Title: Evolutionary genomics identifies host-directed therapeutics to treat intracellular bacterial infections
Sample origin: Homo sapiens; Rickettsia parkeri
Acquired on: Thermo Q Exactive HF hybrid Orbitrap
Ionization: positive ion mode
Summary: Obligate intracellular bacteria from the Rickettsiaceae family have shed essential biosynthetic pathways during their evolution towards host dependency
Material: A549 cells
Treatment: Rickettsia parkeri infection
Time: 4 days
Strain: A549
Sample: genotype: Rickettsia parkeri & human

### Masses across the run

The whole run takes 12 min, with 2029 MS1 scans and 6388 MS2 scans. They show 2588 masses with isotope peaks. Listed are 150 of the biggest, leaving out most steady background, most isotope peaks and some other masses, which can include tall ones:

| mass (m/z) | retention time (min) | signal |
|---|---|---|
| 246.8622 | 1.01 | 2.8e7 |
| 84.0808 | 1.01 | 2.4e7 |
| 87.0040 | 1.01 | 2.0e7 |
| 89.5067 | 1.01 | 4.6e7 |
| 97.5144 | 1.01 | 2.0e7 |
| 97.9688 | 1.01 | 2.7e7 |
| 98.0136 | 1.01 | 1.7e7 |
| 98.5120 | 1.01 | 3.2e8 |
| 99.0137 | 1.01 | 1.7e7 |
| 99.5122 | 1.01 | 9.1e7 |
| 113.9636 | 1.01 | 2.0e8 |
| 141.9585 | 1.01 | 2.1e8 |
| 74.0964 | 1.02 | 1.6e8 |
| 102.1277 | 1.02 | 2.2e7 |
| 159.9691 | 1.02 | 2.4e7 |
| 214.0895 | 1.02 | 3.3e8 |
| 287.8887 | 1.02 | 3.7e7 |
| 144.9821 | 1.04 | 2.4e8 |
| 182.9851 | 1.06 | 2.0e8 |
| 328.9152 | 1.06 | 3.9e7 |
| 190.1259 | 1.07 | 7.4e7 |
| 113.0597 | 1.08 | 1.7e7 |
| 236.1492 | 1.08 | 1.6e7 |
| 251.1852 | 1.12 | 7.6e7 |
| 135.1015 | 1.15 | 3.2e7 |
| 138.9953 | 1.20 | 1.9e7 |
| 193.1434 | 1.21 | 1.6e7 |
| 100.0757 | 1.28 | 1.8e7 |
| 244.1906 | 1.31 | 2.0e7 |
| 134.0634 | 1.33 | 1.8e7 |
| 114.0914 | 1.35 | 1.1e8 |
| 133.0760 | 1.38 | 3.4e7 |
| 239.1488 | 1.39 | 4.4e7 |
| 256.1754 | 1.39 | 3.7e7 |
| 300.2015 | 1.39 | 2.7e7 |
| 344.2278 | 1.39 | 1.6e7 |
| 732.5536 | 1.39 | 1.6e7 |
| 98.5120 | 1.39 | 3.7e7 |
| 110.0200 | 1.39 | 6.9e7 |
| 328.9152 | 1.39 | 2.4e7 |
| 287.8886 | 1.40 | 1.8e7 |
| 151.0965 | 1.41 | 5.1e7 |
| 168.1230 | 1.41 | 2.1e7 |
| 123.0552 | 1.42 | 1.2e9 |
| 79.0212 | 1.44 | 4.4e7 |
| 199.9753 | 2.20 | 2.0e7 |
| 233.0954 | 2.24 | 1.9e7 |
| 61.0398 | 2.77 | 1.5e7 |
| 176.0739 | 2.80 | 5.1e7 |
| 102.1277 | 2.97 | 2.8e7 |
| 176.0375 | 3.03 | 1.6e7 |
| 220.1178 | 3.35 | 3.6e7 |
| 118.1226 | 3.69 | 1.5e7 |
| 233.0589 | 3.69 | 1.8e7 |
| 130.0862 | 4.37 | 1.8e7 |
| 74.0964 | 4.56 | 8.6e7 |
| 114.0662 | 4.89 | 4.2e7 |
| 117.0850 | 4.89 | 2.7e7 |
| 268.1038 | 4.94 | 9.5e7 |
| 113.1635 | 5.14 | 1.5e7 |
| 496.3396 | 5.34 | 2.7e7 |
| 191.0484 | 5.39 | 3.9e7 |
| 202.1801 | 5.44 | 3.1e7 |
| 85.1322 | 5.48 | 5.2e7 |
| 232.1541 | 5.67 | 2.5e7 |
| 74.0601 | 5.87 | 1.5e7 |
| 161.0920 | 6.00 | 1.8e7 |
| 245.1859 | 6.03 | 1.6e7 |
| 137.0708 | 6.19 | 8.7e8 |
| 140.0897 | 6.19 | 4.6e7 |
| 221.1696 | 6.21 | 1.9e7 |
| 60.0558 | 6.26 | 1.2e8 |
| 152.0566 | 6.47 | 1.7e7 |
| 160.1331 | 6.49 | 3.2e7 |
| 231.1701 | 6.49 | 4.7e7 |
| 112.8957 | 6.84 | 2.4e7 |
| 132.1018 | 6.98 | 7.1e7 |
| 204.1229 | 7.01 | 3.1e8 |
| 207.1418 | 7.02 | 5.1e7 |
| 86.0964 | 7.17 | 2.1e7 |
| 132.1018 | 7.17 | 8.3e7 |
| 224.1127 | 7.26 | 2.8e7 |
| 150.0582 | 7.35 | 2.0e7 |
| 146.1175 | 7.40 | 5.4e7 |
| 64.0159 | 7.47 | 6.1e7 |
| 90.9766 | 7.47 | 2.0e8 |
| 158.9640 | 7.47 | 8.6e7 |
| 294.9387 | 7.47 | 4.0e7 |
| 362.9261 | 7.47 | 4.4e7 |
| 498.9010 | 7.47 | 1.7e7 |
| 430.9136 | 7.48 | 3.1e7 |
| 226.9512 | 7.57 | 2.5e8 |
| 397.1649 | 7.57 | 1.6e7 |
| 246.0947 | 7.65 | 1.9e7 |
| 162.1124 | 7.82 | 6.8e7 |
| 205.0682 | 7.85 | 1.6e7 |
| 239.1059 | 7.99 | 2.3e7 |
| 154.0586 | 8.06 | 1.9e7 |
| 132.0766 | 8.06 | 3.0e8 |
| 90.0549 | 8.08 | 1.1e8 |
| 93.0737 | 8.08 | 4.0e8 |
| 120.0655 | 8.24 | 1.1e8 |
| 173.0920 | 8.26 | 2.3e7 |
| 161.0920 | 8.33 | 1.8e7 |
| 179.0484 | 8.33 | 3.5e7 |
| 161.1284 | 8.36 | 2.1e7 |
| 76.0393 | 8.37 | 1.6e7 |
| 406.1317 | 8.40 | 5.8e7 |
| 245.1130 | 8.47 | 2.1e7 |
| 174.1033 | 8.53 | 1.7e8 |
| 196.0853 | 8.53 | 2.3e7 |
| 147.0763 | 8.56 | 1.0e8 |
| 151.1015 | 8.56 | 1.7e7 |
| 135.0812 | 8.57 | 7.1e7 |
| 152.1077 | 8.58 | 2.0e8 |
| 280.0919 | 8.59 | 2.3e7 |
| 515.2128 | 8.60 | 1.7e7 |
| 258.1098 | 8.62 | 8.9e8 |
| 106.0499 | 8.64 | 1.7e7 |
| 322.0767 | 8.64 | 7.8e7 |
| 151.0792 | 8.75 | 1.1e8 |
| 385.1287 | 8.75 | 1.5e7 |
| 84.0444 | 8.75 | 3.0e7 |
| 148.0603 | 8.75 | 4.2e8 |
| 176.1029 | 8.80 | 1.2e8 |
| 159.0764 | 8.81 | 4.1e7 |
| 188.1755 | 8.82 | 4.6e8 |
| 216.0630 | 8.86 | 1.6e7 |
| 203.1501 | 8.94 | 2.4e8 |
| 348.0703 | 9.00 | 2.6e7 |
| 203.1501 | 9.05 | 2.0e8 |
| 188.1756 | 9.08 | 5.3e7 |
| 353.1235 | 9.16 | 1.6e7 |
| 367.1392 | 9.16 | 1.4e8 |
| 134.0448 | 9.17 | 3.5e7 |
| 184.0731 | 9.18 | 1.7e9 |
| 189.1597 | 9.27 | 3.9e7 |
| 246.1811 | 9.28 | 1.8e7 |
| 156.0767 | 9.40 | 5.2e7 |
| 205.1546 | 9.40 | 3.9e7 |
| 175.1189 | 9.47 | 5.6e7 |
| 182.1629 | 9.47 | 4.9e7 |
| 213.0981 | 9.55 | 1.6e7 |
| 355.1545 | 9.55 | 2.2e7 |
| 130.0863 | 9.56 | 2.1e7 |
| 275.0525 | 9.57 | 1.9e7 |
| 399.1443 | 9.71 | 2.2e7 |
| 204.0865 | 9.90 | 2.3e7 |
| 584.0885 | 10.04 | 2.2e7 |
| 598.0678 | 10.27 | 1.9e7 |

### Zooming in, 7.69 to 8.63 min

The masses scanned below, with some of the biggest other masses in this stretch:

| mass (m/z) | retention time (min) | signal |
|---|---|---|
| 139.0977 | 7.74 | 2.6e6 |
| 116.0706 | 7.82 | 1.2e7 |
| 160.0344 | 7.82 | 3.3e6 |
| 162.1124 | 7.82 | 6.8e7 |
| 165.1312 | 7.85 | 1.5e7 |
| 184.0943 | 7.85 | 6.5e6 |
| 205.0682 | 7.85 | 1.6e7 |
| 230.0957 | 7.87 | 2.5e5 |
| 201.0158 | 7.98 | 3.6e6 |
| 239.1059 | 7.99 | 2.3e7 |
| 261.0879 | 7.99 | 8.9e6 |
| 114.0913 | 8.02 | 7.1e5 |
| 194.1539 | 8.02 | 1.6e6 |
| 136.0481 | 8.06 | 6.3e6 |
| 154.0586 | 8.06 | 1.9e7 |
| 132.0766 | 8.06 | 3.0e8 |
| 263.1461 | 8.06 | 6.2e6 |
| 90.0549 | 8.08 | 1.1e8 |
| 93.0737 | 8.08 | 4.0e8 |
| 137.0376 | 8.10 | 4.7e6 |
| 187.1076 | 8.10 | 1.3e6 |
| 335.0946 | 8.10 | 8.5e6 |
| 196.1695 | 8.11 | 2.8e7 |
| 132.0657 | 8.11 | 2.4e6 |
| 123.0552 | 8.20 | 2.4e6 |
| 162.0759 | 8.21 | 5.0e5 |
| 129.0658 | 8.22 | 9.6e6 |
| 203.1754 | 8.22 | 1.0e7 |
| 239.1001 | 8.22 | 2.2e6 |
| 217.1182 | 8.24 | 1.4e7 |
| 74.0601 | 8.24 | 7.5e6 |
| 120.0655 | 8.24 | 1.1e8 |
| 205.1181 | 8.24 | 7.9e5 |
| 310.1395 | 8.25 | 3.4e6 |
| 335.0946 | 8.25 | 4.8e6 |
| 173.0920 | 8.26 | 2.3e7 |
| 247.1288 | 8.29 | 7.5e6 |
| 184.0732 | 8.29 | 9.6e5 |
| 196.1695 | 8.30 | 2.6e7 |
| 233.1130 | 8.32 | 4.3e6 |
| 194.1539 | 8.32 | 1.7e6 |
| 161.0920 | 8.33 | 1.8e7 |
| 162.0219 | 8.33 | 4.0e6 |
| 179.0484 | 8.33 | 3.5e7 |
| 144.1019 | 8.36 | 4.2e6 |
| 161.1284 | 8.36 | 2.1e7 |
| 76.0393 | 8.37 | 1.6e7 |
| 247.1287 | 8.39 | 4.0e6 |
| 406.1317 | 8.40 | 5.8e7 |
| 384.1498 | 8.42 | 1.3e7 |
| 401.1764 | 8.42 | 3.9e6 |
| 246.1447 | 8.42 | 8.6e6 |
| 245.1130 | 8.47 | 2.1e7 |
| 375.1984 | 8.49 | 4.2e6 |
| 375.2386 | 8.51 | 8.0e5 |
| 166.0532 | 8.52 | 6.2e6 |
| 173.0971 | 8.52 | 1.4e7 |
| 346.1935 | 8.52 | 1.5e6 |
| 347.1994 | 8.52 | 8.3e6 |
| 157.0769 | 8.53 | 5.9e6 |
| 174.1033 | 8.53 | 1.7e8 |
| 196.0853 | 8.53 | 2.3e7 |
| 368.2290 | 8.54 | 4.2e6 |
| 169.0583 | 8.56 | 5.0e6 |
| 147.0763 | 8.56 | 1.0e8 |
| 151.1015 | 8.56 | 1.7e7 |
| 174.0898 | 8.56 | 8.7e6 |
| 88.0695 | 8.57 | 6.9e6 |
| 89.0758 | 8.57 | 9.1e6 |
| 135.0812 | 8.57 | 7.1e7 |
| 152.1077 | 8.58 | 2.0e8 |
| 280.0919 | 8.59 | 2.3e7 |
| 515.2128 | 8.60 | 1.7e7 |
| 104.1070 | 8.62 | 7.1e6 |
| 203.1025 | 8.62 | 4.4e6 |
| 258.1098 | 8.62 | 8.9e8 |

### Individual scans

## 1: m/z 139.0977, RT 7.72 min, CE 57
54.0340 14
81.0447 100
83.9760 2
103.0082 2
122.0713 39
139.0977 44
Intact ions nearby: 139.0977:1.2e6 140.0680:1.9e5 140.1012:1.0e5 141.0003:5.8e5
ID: Composition C6H11N4+; not identified further. (p = 1.00). Class: Diazines.
Fragment ions: 139.0977 = C6H11N4+ precursor; 122.0713 = C6H8N3+ (loss of NH3); 81.0447 = C4H5N2+ (loss of C2H6N2); 54.0340 = C3H4N+ (loss of C3H7N3)

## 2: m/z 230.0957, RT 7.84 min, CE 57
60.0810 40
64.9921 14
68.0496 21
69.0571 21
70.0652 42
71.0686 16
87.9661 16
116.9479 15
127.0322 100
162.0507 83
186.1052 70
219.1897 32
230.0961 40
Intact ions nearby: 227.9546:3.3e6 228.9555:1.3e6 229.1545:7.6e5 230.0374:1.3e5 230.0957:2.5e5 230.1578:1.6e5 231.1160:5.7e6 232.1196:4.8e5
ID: Composition C9H16N3O2S+; not identified further. (p = 1.00). Class: Carboxylic acids and derivatives.
Fragment ions: 230.0961 = C9H16N3O2S+ precursor; 186.1052 = C8H16N3S+ (loss of CO2); 127.0322 = C5H7N2S+; 70.0652 = C4H8N+; 68.0496 = C4H6N+; 60.0810 = C3H10N+

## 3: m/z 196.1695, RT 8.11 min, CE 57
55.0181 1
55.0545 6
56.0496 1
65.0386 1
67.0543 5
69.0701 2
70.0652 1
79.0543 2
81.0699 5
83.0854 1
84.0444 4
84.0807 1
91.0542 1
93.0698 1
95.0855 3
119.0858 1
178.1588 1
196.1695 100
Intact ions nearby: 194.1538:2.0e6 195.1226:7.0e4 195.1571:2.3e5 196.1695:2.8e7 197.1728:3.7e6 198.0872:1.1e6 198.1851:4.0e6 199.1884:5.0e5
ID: Ion C12H22NO+, likely [M+H]+ of C12H21NO; structure open. (p = 0.75).
Fragment ions: 196.1695 = C12H22NO+ precursor; 178.1588 = C12H20N+ (loss of H2O); 119.0858 = C9H11+; 95.0855 = C7H11+; 93.0698 = C7H9+; 91.0542 = C7H7+; 84.0807 = C5H10N+; 84.0444 = C4H6NO+; 83.0854 = C6H11+; 81.0699 = C6H9+; 79.0543 = C6H7+; 70.0652 = C4H8N+; 69.0701 = C5H9+; 67.0543 = C5H7+; 65.0386 = C5H5+; 56.0496 = C3H6N+; 55.0545 = C4H7+; 55.0181 = C3H3O+
Candidates for C12H21NO [M+H]+, with the chance of each: 5-[(E)-oct-1-enyl]pyrrolidin-2-one, CCCCCCC=CC1CCC(=O)N1 (0.17); not listed (0.83)

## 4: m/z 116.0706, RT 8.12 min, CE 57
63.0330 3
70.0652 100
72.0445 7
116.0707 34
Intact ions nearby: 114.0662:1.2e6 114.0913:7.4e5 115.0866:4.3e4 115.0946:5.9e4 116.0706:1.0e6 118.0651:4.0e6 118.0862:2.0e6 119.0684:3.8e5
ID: Composition C5H10NO2+; not identified further. (p = 1.00). Class: Carboxylic acids and derivatives. Possibly formed in the source.
Fragment ions: 116.0707 = C5H10NO2+ precursor; 72.0445 = C3H6NO+ (loss of C2H4O); 70.0652 = C4H8N+ (loss of CH2O2)

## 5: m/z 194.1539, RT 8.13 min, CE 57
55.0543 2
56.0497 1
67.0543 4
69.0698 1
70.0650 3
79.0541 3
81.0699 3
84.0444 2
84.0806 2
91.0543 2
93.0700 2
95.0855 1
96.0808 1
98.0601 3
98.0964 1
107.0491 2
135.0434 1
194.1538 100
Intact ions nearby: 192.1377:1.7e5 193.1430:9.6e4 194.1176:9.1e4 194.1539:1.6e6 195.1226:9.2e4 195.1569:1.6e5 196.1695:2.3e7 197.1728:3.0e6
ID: Ion C12H20NO+, likely [M+H]+ of C12H19NO; structure open. (p = 0.84).
Fragment ions: 194.1538 = C12H20NO+ precursor; 107.0491 = C7H7O+ (loss of C5H13N); 98.0964 = C6H12N+ (loss of C6H8O); 98.0601 = C5H8NO+ (loss of C7H12); 96.0808 = C6H10N+ (loss of C6H10O); 95.0855 = C7H11+ (loss of C5H9NO); 93.0700 = C7H9+; 91.0543 = C7H7+; 84.0806 = C5H10N+; 84.0444 = C4H6NO+; 81.0699 = C6H9+; 79.0541 = C6H7+; 70.0650 = C4H8N+; 69.0698 = C5H9+; 67.0543 = C5H7+; 56.0497 = C3H6N+; 55.0543 = C4H7+
Candidates for C12H19NO [M+H]+, with the chance of each: 1-azatricyclo[7.3.1.05,13]tridecan-2-one, O=C1CCC2CCCC3CCCN1C32 (0.15); 4-methyl-9-azatricyclo[7.3.0.03,5]dodecan-8-one, CC1C2CCC(=O)N3CCCC3CC12 (0.06); C=CCC1CCCC(=O)N2CCCC12 (0.05); not listed (0.74)

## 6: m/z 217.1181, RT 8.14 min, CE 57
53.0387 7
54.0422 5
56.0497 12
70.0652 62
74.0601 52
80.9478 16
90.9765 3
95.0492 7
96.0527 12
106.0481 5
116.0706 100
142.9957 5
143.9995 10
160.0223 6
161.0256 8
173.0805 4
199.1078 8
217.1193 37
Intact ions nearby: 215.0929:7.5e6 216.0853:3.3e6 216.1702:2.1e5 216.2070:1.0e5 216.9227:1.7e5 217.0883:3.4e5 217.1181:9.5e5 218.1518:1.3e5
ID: Tentative: H-thr-pro-oh (C9H16N2O4, [M+H]+), OC(=O)C1CCCN1C(=O)C(N)C(C)O, or a close isomer. Compound class: Carboxylic acids and derivatives.
Fragment ions: 217.1193 = C9H17N2O4+ precursor; 199.1078 = C9H15N2O3+ (loss of H2O); 116.0706 = C5H10NO2+; 74.0601 = C3H8NO+; 70.0652 = C4H8N+; 56.0497 = C3H6N+

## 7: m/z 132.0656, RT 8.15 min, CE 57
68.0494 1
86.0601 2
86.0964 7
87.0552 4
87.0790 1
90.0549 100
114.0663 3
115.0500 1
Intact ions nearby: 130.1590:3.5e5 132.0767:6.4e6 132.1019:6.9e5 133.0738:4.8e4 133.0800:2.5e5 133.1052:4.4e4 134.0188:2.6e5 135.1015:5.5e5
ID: Ion C5H10NO3+, likely [M+H]+ of C5H9NO3; structure open. (p = 0.99). Class: Carboxylic acids and derivatives.
Fragment ions: 90.0549 = C3H8NO2+ (loss of C2H2O)
Candidates for C5H9NO3 [M+H]+, with the chance of each: N-acetylalanine, CC(=O)NC(C)C(=O)O (0.28); not listed (0.72)

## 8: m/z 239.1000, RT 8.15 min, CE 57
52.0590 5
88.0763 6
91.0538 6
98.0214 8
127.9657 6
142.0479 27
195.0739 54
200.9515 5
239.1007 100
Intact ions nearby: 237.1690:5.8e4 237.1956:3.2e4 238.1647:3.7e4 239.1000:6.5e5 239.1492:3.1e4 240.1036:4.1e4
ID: Appears at about the same time as scan 6, and together they fit one molecule, C9H16N2O4, as [M+H]+ there and [M+Na]+ here. So this ion is probably C9H16N2NaO4+.
Fragment ions: 239.1007 = C9H16N2NaO4+ precursor; 195.0739 = C7H12N2NaO3+ (loss of C2H4O); 142.0479 = C4H9NNaO3+ (loss of C5H7NO); 98.0214 = C2H5NNaO2+; 91.0538 = C7H7+; 88.0763 = C4H10NO+
Candidates for C9H16N2O4 [M+Na]+, with the chance of each: H-thr-pro-oh, CC(O)C(N)C(=O)N1CCCC1C(=O)O (0.43); prolylthreonine, CC(O)C(NC(=O)C1CCCN1)C(=O)O (0.07); not listed (0.50)

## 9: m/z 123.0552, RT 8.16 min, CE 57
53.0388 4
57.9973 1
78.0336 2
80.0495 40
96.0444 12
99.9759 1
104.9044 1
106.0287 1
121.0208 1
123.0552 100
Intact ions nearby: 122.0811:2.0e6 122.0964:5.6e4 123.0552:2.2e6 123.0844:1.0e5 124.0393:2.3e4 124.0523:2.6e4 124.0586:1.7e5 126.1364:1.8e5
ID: Level 2: Nicotinamide | C6H6N2O | [M+H]+ | NC(=O)c1cccnc1 Isomers are not excluded. Class: Pyridines and derivatives.
Fragment ions: 123.0552 = C6H7N2O+ precursor; 106.0287 = C6H4NO+ (loss of NH3); 96.0444 = C5H6NO+ (loss of HCN); 80.0495 = C5H6N+ (loss of HNCO); 78.0336 = C5H4N+ (loss of CH3NO); 53.0388 = C4H5+ (loss of C2H2N2O)

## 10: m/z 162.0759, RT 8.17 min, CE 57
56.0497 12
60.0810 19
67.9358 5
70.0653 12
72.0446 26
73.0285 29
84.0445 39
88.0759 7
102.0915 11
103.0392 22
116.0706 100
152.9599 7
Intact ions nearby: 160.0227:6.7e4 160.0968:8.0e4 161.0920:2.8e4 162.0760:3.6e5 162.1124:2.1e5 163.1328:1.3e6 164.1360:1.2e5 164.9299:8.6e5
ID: Ion C6H12NO4+, likely [M+H]+ of C6H11NO4; structure open. (p = 0.92).
Fragment ions: 116.0706 = C5H10NO2+ (loss of CH2O2); 103.0392 = C4H7O3+ (loss of C2H5NO); 88.0759 = C4H10NO+ (loss of C2H2O3); 84.0445 = C4H6NO+ (loss of C2H6O3); 73.0285 = C3H5O2+ (loss of C3H7NO2); 72.0446 = C3H6NO+ (loss of C3H6O3); 70.0653 = C4H8N+ (loss of C2H4O4); 60.0810 = C3H10N+; 56.0497 = C3H6N+

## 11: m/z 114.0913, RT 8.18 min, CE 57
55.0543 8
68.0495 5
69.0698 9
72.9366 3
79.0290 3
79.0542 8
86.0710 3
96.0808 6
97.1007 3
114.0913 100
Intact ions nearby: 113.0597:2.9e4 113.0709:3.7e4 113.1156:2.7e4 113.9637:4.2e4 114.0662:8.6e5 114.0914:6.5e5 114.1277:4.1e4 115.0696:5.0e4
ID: Composition C6H12NO+; not identified further. (p = 1.00).
Fragment ions: 114.0913 = C6H12NO+ precursor; 96.0808 = C6H10N+ (loss of H2O); 79.0542 = C6H7+ (loss of H2O + NH3); 69.0698 = C5H9+ (loss of CH3NO); 68.0495 = C4H6N+ (loss of C2H6O); 55.0543 = C4H7+ (loss of C2H5NO)

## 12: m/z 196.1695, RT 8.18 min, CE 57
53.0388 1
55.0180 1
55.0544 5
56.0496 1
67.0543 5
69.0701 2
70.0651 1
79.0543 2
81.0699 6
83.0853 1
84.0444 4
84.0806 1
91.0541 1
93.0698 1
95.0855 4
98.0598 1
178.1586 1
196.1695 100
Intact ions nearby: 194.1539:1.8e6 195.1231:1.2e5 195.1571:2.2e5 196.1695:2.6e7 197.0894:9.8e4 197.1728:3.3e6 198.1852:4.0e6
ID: Ion C12H22NO+, likely [M+H]+ of C12H21NO; structure open. (p = 0.74).
Fragment ions: 196.1695 = C12H22NO+ precursor; 178.1586 = C12H20N+ (loss of H2O); 98.0598 = C5H8NO+ (loss of C7H14); 95.0855 = C7H11+; 93.0698 = C7H9+; 91.0541 = C7H7+; 84.0806 = C5H10N+; 84.0444 = C4H6NO+; 83.0853 = C6H11+; 81.0699 = C6H9+; 79.0543 = C6H7+; 70.0651 = C4H8N+; 69.0701 = C5H9+; 67.0543 = C5H7+; 56.0496 = C3H6N+; 55.0544 = C4H7+; 55.0180 = C3H3O+; 53.0388 = C4H5+
Candidates for C12H21NO [M+H]+, with the chance of each: 5-[(E)-oct-1-enyl]pyrrolidin-2-one, CCCCCCC=CC1CCC(=O)N1 (0.16); not listed (0.84)

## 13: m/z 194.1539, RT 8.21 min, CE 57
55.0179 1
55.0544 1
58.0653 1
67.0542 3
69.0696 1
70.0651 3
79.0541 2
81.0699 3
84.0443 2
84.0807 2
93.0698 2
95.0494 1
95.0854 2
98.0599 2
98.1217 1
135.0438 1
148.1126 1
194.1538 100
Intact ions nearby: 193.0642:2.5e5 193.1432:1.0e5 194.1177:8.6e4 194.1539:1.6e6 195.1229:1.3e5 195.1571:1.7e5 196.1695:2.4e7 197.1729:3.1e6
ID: Ion C12H20NO+, likely [M+H]+ of C12H19NO; structure open. (p = 0.84).
Fragment ions: 194.1538 = C12H20NO+ precursor; 148.1126 = C10H14N+ (loss of C2H6O); 98.0599 = C5H8NO+ (loss of C7H12); 95.0854 = C7H11+ (loss of C5H9NO); 95.0494 = C6H7O+ (loss of C6H13N); 93.0698 = C7H9+; 84.0807 = C5H10N+; 84.0443 = C4H6NO+; 81.0699 = C6H9+; 79.0541 = C6H7+; 70.0651 = C4H8N+; 69.0696 = C5H9+; 67.0542 = C5H7+; 58.0653 = C3H8N+; 55.0544 = C4H7+; 55.0179 = C3H3O+
Candidates for C12H19NO [M+H]+, with the chance of each: 1-azatricyclo[7.3.1.05,13]tridecan-2-one, O=C1CCC2CCCC3CCCN1C32 (0.15); 4-methyl-9-azatricyclo[7.3.0.03,5]dodecan-8-one, CC1C2CCC(=O)N3CCCC3CC12 (0.06); C=CCC1CCCC(=O)N2CCCC12 (0.05); not listed (0.74)

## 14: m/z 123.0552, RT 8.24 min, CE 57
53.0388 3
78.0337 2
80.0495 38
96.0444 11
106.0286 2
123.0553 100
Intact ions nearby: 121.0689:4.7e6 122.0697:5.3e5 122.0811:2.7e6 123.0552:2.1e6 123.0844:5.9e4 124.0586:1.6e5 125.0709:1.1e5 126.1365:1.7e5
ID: [M+H]+, C6H6N2O, c1cncc(C(N)=O)c1, Nicotinamide [level 2]. Class: Organoheterocyclic compounds > Pyridines and derivatives.
Fragment ions: 123.0553 = C6H7N2O+ precursor; 106.0286 = C6H4NO+ (loss of NH3); 96.0444 = C5H6NO+ (loss of HCN); 80.0495 = C5H6N+ (loss of HNCO); 78.0337 = C5H4N+ (loss of CH3NO); 53.0388 = C4H5+ (loss of C2H2N2O)

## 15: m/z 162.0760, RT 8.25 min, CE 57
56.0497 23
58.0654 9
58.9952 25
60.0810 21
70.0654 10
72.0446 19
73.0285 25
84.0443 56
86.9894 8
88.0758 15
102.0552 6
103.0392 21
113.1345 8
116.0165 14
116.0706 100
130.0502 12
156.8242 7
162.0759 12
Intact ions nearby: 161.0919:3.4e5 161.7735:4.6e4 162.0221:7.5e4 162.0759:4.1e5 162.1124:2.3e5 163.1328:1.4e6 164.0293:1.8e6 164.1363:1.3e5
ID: Ion C6H12NO4+, likely [M+H]+ of C6H11NO4; structure open. (p = 0.91).
Fragment ions: 162.0759 = C6H12NO4+ precursor; 130.0502 = C5H8NO3+ (loss of CH4O); 116.0706 = C5H10NO2+ (loss of CH2O2); 103.0392 = C4H7O3+ (loss of C2H5NO); 102.0552 = C4H8NO2+ (loss of C2H4O2); 88.0758 = C4H10NO+ (loss of C2H2O3); 84.0443 = C4H6NO+ (loss of C2H6O3); 73.0285 = C3H5O2+ (loss of C3H7NO2); 72.0446 = C3H6NO+ (loss of C3H6O3); 70.0654 = C4H8N+ (loss of C2H4O4); 60.0810 = C3H10N+; 58.0654 = C3H8N+; 56.0497 = C3H6N+

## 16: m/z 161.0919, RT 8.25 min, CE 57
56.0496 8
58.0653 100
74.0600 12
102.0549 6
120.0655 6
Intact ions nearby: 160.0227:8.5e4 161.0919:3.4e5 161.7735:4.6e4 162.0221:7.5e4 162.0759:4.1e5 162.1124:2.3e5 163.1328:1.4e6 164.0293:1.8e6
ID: Composition C6H13N2O3+; not identified further. (p = 1.00). Class: Carboxylic acids and derivatives.
Fragment ions: 120.0655 = C4H10NO3+ (loss of C2H3N); 102.0549 = C4H8NO2+ (loss of C2H5NO); 74.0600 = C3H8NO+ (loss of C3H5NO2); 58.0653 = C3H8N+; 56.0496 = C3H6N+

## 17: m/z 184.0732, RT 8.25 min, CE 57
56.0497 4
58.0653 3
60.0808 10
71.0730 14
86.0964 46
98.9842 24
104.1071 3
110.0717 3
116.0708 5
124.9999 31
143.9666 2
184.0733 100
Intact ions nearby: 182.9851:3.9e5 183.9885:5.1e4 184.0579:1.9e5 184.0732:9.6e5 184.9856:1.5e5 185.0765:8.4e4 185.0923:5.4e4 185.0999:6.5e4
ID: Composition C5H15NO4P+; not identified further. (p = 1.00).
Fragment ions: 184.0733 = C5H15NO4P+ precursor; 124.9999 = C2H6O4P+ (loss of C3H9N); 104.1071 = C5H14NO+ (loss of HPO3); 98.9842 = H4O4P+ (loss of C5H11N); 86.0964 = C5H12N+ (loss of H3PO4); 60.0808 = C3H10N+; 58.0653 = C3H8N+; 56.0497 = C3H6N+

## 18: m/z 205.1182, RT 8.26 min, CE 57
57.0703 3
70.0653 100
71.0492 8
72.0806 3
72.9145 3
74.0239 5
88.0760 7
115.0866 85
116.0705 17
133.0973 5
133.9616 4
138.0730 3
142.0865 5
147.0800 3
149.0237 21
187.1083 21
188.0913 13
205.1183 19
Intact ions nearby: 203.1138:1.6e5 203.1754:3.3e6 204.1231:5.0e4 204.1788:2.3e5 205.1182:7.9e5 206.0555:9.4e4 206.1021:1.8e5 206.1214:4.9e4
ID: Ion C8H17N2O4+, likely [M+H]+ of C8H16N2O4; structure open. (p = 0.93). Class: Carboxylic acids and derivatives.
Fragment ions: 205.1183 = C8H17N2O4+ precursor; 188.0913 = C8H14NO4+ (loss of NH3); 187.1083 = C8H15N2O3+ (loss of H2O); 142.0865 = C7H12NO2+ (loss of CH5NO2); 133.0973 = C5H13N2O2+ (loss of C3H4O2); 116.0705 = C5H10NO2+ (loss of C3H7NO2); 115.0866 = C5H11N2O+ (loss of C3H6O3); 88.0760 = C4H10NO+; 74.0239 = C2H4NO2+; 71.0492 = C4H7O+; 70.0653 = C4H8N+

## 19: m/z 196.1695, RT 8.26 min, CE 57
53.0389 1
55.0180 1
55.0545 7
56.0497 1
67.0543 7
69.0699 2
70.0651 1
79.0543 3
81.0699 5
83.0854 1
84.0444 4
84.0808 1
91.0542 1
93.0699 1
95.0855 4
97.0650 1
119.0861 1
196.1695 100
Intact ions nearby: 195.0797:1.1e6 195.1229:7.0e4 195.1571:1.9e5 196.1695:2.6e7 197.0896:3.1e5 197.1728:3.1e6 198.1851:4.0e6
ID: Ion C12H22NO+, likely [M+H]+ of C12H21NO; structure open. (p = 0.74).
Fragment ions: 196.1695 = C12H22NO+ precursor; 119.0861 = C9H11+; 97.0650 = C6H9O+ (loss of C6H13N); 95.0855 = C7H11+; 93.0699 = C7H9+; 91.0542 = C7H7+; 84.0808 = C5H10N+; 84.0444 = C4H6NO+; 83.0854 = C6H11+; 81.0699 = C6H9+; 79.0543 = C6H7+; 70.0651 = C4H8N+; 69.0699 = C5H9+; 67.0543 = C5H7+; 56.0497 = C3H6N+; 55.0545 = C4H7+; 55.0180 = C3H3O+; 53.0389 = C4H5+
Candidates for C12H21NO [M+H]+, with the chance of each: 5-[(E)-oct-1-enyl]pyrrolidin-2-one, CCCCCCC=CC1CCC(=O)N1 (0.16); not listed (0.84)

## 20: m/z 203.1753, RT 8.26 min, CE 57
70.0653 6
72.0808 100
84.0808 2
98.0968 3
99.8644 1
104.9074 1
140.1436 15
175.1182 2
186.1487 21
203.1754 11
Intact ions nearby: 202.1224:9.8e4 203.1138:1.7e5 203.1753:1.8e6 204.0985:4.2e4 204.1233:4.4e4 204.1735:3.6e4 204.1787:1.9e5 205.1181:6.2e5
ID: Ion C10H23N2O2+, likely [M+H]+ of C10H22N2O2; structure open. (p = 0.99). Class: Carboxylic acids and derivatives.
Fragment ions: 203.1754 = C10H23N2O2+ precursor; 186.1487 = C10H20NO2+ (loss of NH3); 140.1436 = C9H18N+ (loss of CH5NO2); 72.0808 = C4H10N+; 70.0653 = C4H8N+
Candidates for C10H22N2O2 [M+H]+, with the chance of each: CC(C)CC(NCCCCN)C(=O)O (0.39); not listed (0.61)

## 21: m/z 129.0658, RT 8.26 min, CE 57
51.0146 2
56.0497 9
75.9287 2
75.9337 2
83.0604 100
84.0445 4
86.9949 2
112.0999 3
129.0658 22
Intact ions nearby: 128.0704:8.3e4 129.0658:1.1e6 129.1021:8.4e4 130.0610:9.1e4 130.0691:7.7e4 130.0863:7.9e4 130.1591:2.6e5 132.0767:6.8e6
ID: Ion C5H9N2O2+, likely [M+H]+ of C5H8N2O2; structure open. (p = 0.96). Class: Carboxylic acids and derivatives.
Fragment ions: 129.0658 = C5H9N2O2+ precursor; 84.0445 = C4H6NO+ (loss of CH3NO); 83.0604 = C4H7N2+ (loss of CH2O2); 56.0497 = C3H6N+ (loss of C2H3NO2)
Candidates for C5H8N2O2 [M+H]+, with the chance of each: 3-methyl-4,5-dihydro-1H-pyrazole-5-carboxylic acid, CC1=NNC(C(=O)O)C1 (0.10); 2-Amino-4-cyanobutanoic acid, N#CCCC(N)C(=O)O (0.06); 2-methyl-4,5-dihydro-1H-imidazole-5-carboxylic acid, CC1=NCC(C(=O)O)N1 (0.05); 1,4,5,6-tetrahydropyridazine-6-carboxylic acid, O=C(O)C1CCC=NN1 (0.04); not listed (0.75)

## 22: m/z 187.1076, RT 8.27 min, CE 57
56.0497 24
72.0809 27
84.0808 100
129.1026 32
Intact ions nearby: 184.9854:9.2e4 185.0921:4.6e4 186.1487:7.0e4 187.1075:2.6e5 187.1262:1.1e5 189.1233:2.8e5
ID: Composition C8H15N2O3+; not identified further. (p = 0.99).
Fragment ions: 129.1026 = C6H13N2O+ (loss of C2H2O2); 84.0808 = C5H10N+; 72.0809 = C4H10N+; 56.0497 = C3H6N+

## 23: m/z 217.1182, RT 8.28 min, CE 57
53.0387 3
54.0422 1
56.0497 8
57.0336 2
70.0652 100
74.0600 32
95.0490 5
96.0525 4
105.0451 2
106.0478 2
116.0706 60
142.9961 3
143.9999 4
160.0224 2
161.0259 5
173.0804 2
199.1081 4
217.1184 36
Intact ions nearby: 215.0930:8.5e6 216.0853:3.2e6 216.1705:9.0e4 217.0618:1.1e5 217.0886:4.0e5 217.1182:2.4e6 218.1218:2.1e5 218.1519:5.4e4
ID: Tentative: H-thr-pro-oh (C9H16N2O4, [M+H]+), CC(O)C(N)C(=O)N1CCCC1C(=O)O, or a close isomer. Class: Organic acids and derivatives / Carboxylic acids and derivatives.
Fragment ions: 217.1184 = C9H17N2O4+ precursor; 199.1081 = C9H15N2O3+ (loss of H2O); 116.0706 = C5H10NO2+; 74.0600 = C3H8NO+; 70.0652 = C4H8N+; 56.0497 = C3H6N+

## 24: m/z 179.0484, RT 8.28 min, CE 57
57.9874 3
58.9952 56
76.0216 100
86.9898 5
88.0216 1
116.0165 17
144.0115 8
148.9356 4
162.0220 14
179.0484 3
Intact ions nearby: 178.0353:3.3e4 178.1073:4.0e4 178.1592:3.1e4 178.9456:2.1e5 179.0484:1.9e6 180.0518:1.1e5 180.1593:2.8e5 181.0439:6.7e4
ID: [M+H]+, C5H10N2O3S, NC(CS)C(O)=NCC(=O)O, Cys-gly [level 2]. Class: Carboxylic acids and derivatives.
Fragment ions: 179.0484 = C5H11N2O3S+ precursor; 116.0165 = C4H6NOS+ (loss of CH5NO2); 88.0216 = C3H6NS+ (loss of C2H5NO3); 86.9898 = C3H3OS+ (loss of C2H8N2O2); 76.0216 = C2H6NS+; 58.9952 = C2H3S+

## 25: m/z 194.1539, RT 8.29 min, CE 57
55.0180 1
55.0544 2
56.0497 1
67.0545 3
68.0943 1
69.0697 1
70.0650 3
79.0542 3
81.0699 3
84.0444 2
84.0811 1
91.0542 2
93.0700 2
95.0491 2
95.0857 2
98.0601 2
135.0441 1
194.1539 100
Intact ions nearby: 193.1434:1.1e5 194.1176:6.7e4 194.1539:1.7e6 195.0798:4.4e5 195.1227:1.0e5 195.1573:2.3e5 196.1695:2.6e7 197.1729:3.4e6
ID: Ion C12H20NO+, likely [M+H]+ of C12H19NO; structure open. (p = 0.85).
Fragment ions: 194.1539 = C12H20NO+ precursor; 98.0601 = C5H8NO+ (loss of C7H12); 95.0857 = C7H11+ (loss of C5H9NO); 95.0491 = C6H7O+ (loss of C6H13N); 93.0700 = C7H9+; 91.0542 = C7H7+; 84.0811 = C5H10N+; 84.0444 = C4H6NO+; 81.0699 = C6H9+; 79.0542 = C6H7+; 70.0650 = C4H8N+; 69.0697 = C5H9+; 67.0545 = C5H7+; 56.0497 = C3H6N+; 55.0544 = C4H7+; 55.0180 = C3H3O+
Candidates for C12H19NO [M+H]+, with the chance of each: 1-azatricyclo[7.3.1.05,13]tridecan-2-one, O=C1CCC2CCCC3CCCN1C32 (0.15); 4-methyl-9-azatricyclo[7.3.0.03,5]dodecan-8-one, CC1C2CCC(=O)N3CCCC3CC12 (0.06); C=CCC1CCCC(=O)N2CCCC12 (0.05); not listed (0.74)

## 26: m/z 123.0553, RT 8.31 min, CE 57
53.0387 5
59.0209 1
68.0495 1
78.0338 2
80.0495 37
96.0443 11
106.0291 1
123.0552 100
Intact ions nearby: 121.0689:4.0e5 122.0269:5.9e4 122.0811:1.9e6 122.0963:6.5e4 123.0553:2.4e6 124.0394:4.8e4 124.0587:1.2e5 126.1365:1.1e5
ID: [M+H]+ of Nicotinamide (C6H6N2O); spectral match. NC(=O)c1cccnc1 No standard was run, so an isomer is possible. Class: Pyridines and derivatives.
Fragment ions: 123.0552 = C6H7N2O+ precursor; 106.0291 = C6H4NO+ (loss of NH3); 96.0443 = C5H6NO+ (loss of HCN); 80.0495 = C5H6N+ (loss of HNCO); 78.0338 = C5H4N+ (loss of CH3NO); 68.0495 = C4H6N+ (loss of C2HNO); 53.0387 = C4H5+ (loss of C2H2N2O)

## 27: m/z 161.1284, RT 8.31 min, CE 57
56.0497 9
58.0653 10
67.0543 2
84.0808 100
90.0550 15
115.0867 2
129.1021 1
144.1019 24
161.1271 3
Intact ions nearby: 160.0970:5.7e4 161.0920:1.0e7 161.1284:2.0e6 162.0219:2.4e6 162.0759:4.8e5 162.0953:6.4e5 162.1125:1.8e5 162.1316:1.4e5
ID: Composition C7H17N2O2+; not identified further. (p = 1.00). Class: Carboxylic acids and derivatives.
Fragment ions: 161.1271 = C7H17N2O2+ precursor; 144.1019 = C7H14NO2+ (loss of NH3); 90.0550 = C3H8NO2+ (loss of C4H9N); 84.0808 = C5H10N+ (loss of C2H7NO2); 58.0653 = C3H8N+; 56.0497 = C3H6N+

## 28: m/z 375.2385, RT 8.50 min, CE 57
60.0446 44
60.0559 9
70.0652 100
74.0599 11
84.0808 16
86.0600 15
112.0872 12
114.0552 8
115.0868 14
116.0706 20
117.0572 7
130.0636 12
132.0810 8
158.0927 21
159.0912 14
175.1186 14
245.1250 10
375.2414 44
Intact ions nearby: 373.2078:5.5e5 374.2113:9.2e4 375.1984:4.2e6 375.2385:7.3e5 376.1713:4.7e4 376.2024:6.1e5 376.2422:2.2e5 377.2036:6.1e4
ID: By mass alone: 158.0927 C6H12N3O2+, 132.0810 C9H10N+, 116.0706 C5H10NO2+, 115.0868 C5H11N2O+, 114.0552 C5H8NO2+, 112.0872 C5H10N3+, 86.0600 C4H8NO+, 84.0808 C5H10N+, 74.0599 C3H8NO+, 70.0652 C4H8N+, 60.0446 C2H6NO+. Often a marker: 84.0808 (lysine or pipecolate immonium), 70.0652 (proline immonium); isomers are possible. Ranked ion formulas (unconfirmed): C20H31N4O3+ 0.34. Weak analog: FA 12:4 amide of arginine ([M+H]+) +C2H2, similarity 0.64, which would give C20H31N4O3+. The spectrum may be mixed.

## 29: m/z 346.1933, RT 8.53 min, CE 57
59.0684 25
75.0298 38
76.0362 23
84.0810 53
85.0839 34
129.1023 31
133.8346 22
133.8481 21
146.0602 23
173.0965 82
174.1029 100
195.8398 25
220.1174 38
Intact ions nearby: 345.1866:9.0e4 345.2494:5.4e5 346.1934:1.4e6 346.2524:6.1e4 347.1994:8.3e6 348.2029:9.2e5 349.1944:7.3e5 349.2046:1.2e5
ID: By mass alone: 174.1029 C10H12N3+, 129.1023 C6H13N2O+, 84.0810 C5H10N+. Often a marker: 84.0810 (lysine or pipecolate immonium); isomers are possible.

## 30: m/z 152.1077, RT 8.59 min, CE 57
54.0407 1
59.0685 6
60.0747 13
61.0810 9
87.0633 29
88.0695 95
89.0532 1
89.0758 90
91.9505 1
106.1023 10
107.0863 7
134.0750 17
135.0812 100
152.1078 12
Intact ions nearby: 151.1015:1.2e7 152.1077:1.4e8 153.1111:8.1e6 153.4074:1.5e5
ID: Precursor loses NH3 to 135.0812, CH2O2 to 106.1023.

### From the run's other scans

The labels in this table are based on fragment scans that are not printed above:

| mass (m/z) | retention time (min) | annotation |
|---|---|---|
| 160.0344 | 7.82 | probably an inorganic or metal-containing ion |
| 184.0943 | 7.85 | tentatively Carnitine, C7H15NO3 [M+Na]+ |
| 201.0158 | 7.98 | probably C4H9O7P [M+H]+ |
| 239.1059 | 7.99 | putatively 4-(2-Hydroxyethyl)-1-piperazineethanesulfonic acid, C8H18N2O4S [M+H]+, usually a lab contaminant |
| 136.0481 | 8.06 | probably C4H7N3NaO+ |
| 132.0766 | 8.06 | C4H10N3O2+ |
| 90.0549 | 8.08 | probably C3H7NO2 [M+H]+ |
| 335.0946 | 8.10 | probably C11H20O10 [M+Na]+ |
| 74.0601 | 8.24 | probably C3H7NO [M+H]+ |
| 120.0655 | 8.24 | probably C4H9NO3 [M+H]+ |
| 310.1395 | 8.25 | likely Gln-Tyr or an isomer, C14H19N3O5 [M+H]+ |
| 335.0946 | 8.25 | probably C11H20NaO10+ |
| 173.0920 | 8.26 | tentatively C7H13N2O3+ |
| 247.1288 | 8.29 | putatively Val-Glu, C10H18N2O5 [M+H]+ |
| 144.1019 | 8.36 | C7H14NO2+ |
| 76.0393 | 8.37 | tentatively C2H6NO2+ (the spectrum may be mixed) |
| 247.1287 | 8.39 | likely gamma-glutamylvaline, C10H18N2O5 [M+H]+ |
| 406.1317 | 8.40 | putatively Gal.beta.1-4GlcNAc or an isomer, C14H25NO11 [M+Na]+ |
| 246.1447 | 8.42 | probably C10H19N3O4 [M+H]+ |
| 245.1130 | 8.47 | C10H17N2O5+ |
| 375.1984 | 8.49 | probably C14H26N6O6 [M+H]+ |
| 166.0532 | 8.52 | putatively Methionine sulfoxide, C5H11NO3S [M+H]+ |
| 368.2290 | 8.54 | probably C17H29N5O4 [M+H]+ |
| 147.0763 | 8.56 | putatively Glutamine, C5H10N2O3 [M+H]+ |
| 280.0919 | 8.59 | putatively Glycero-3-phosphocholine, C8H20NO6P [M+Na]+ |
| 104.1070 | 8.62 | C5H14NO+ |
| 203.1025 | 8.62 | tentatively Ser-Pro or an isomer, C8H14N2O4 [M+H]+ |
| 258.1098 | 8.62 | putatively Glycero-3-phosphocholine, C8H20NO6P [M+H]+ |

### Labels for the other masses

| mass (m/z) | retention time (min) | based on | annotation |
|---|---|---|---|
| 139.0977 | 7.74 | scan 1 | C6H11N4+ |
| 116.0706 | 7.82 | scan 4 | C5H10NO2+ |
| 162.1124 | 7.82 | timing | probably [M+H]+ of the molecule that gives 184.0943 (tentatively Carnitine) |
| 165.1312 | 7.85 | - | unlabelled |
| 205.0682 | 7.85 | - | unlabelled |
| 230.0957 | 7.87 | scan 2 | C9H16N3O2S+ |
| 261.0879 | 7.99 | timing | probably [M+Na]+ of the molecule that gives 239.1059 (C8H18N2O4S), usually a lab contaminant |
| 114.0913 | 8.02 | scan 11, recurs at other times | C6H12NO+ (perhaps background, or a peak's tail) |
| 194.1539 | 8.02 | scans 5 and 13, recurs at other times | probably C12H19NO [M+H]+ (perhaps background, or a peak's tail) |
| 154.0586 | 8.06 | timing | probably [M+Na]+ of the molecule that gives 132.0766 (C4H9N3O2) |
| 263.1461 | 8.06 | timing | probably [2M+H]+ of the molecule that gives 132.0766 (C4H9N3O2) |
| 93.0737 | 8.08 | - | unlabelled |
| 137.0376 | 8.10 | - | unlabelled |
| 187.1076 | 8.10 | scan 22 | C8H15N2O3+ |
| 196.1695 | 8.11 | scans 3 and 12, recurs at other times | probably C12H21NO [M+H]+ (perhaps background, or a peak's tail) |
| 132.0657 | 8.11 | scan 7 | probably C5H9NO3 [M+H]+ |
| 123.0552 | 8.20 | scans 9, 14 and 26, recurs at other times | putatively Nicotinamide, C6H6N2O [M+H]+ (perhaps background, or a peak's tail) |
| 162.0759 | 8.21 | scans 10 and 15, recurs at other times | probably C6H11NO4 [M+H]+ (perhaps background, or a peak's tail) |
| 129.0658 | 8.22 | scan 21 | probably C5H8N2O2 [M+H]+ |
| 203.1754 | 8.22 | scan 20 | probably C10H22N2O2 [M+H]+ |
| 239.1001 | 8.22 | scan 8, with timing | probably [M+Na]+ of the molecule that gives 217.1182 (tentatively H-thr-pro-oh or an isomer) |
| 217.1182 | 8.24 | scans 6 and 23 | tentatively H-thr-pro-oh or an isomer, C9H16N2O4 [M+H]+ |
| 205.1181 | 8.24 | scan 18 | probably C8H16N2O4 [M+H]+ |
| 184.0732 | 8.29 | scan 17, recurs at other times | C5H15NO4P+ (perhaps background, or a peak's tail) |
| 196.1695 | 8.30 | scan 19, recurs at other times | probably C12H21NO [M+H]+ (perhaps background, or a peak's tail) |
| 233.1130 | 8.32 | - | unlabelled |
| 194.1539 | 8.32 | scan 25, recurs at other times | probably C12H19NO [M+H]+ (perhaps background, or a peak's tail) |
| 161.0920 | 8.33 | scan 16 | C6H13N2O3+ |
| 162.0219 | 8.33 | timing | probably [M+H-NH3]+ of the molecule that gives 179.0484 (putatively Cys-gly) |
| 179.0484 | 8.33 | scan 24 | putatively Cys-gly, C5H10N2O3S [M+H]+ |
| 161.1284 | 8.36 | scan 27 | C7H17N2O2+ |
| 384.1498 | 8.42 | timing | probably [M+H]+ of the molecule that gives 406.1317 (putatively Gal.beta.1-4GlcNAc or an isomer) |
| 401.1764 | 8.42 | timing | probably [M+NH4]+ of the molecule that gives 406.1317 (putatively Gal.beta.1-4GlcNAc or an isomer) |
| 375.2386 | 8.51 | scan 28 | unlabelled |
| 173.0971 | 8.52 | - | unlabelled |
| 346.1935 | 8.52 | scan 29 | unlabelled |
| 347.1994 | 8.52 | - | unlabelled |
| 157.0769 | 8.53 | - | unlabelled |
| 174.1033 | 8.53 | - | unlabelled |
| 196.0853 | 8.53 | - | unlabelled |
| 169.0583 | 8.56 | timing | probably [M+Na]+ of the molecule that gives 147.0763 (putatively Glutamine) |
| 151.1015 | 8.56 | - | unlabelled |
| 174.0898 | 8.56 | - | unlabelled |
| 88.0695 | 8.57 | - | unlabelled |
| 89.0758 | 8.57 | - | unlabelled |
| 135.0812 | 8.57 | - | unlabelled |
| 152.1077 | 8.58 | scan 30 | unlabelled |
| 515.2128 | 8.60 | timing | probably [2M+H]+ of the molecule that gives 258.1098 (putatively Glycero-3-phosphocholine) |

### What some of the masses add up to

- At 7.85 min, 2 masses probably come from one molecule, tentatively Carnitine (C7H15NO3): 184.0943 [M+Na]+ and 162.1124 [M+H]+.
- At 7.99 min, 2 masses probably come from one molecule, putatively 4-(2-Hydroxyethyl)-1-piperazineethanesulfonic acid (C8H18N2O4S), usually a lab contaminant: 239.1059 [M+H]+ and 261.0879 [M+Na]+.
- At 8.06 min, 3 masses probably come from one molecule, C4H9N3O2: 132.0766 [M+H]+, 154.0586 [M+Na]+ and 263.1461 [2M+H]+.
- At 8.24 min, 2 masses probably come from one molecule, tentatively H-thr-pro-oh or an isomer (C9H16N2O4): 217.1182 [M+H]+ and 239.1001 [M+Na]+.
- At 8.33 min, 2 masses probably come from one molecule, putatively Cys-gly (C5H10N2O3S): 179.0484 [M+H]+ and 162.0219 [M+H-NH3]+.
- At 8.40 min, 3 masses probably come from one molecule, putatively Gal.beta.1-4GlcNAc or an isomer (C14H25NO11): 406.1317 [M+Na]+, 384.1498 [M+H]+ and 401.1764 [M+NH4]+.
- At 8.56 min, 2 masses probably come from one molecule, putatively Glutamine (C5H10N2O3): 147.0763 [M+H]+ and 169.0583 [M+Na]+.
- At 8.62 min, 2 masses probably come from one molecule, putatively Glycero-3-phosphocholine (C8H20NO6P): 258.1098 [M+H]+ and 515.2128 [2M+H]+.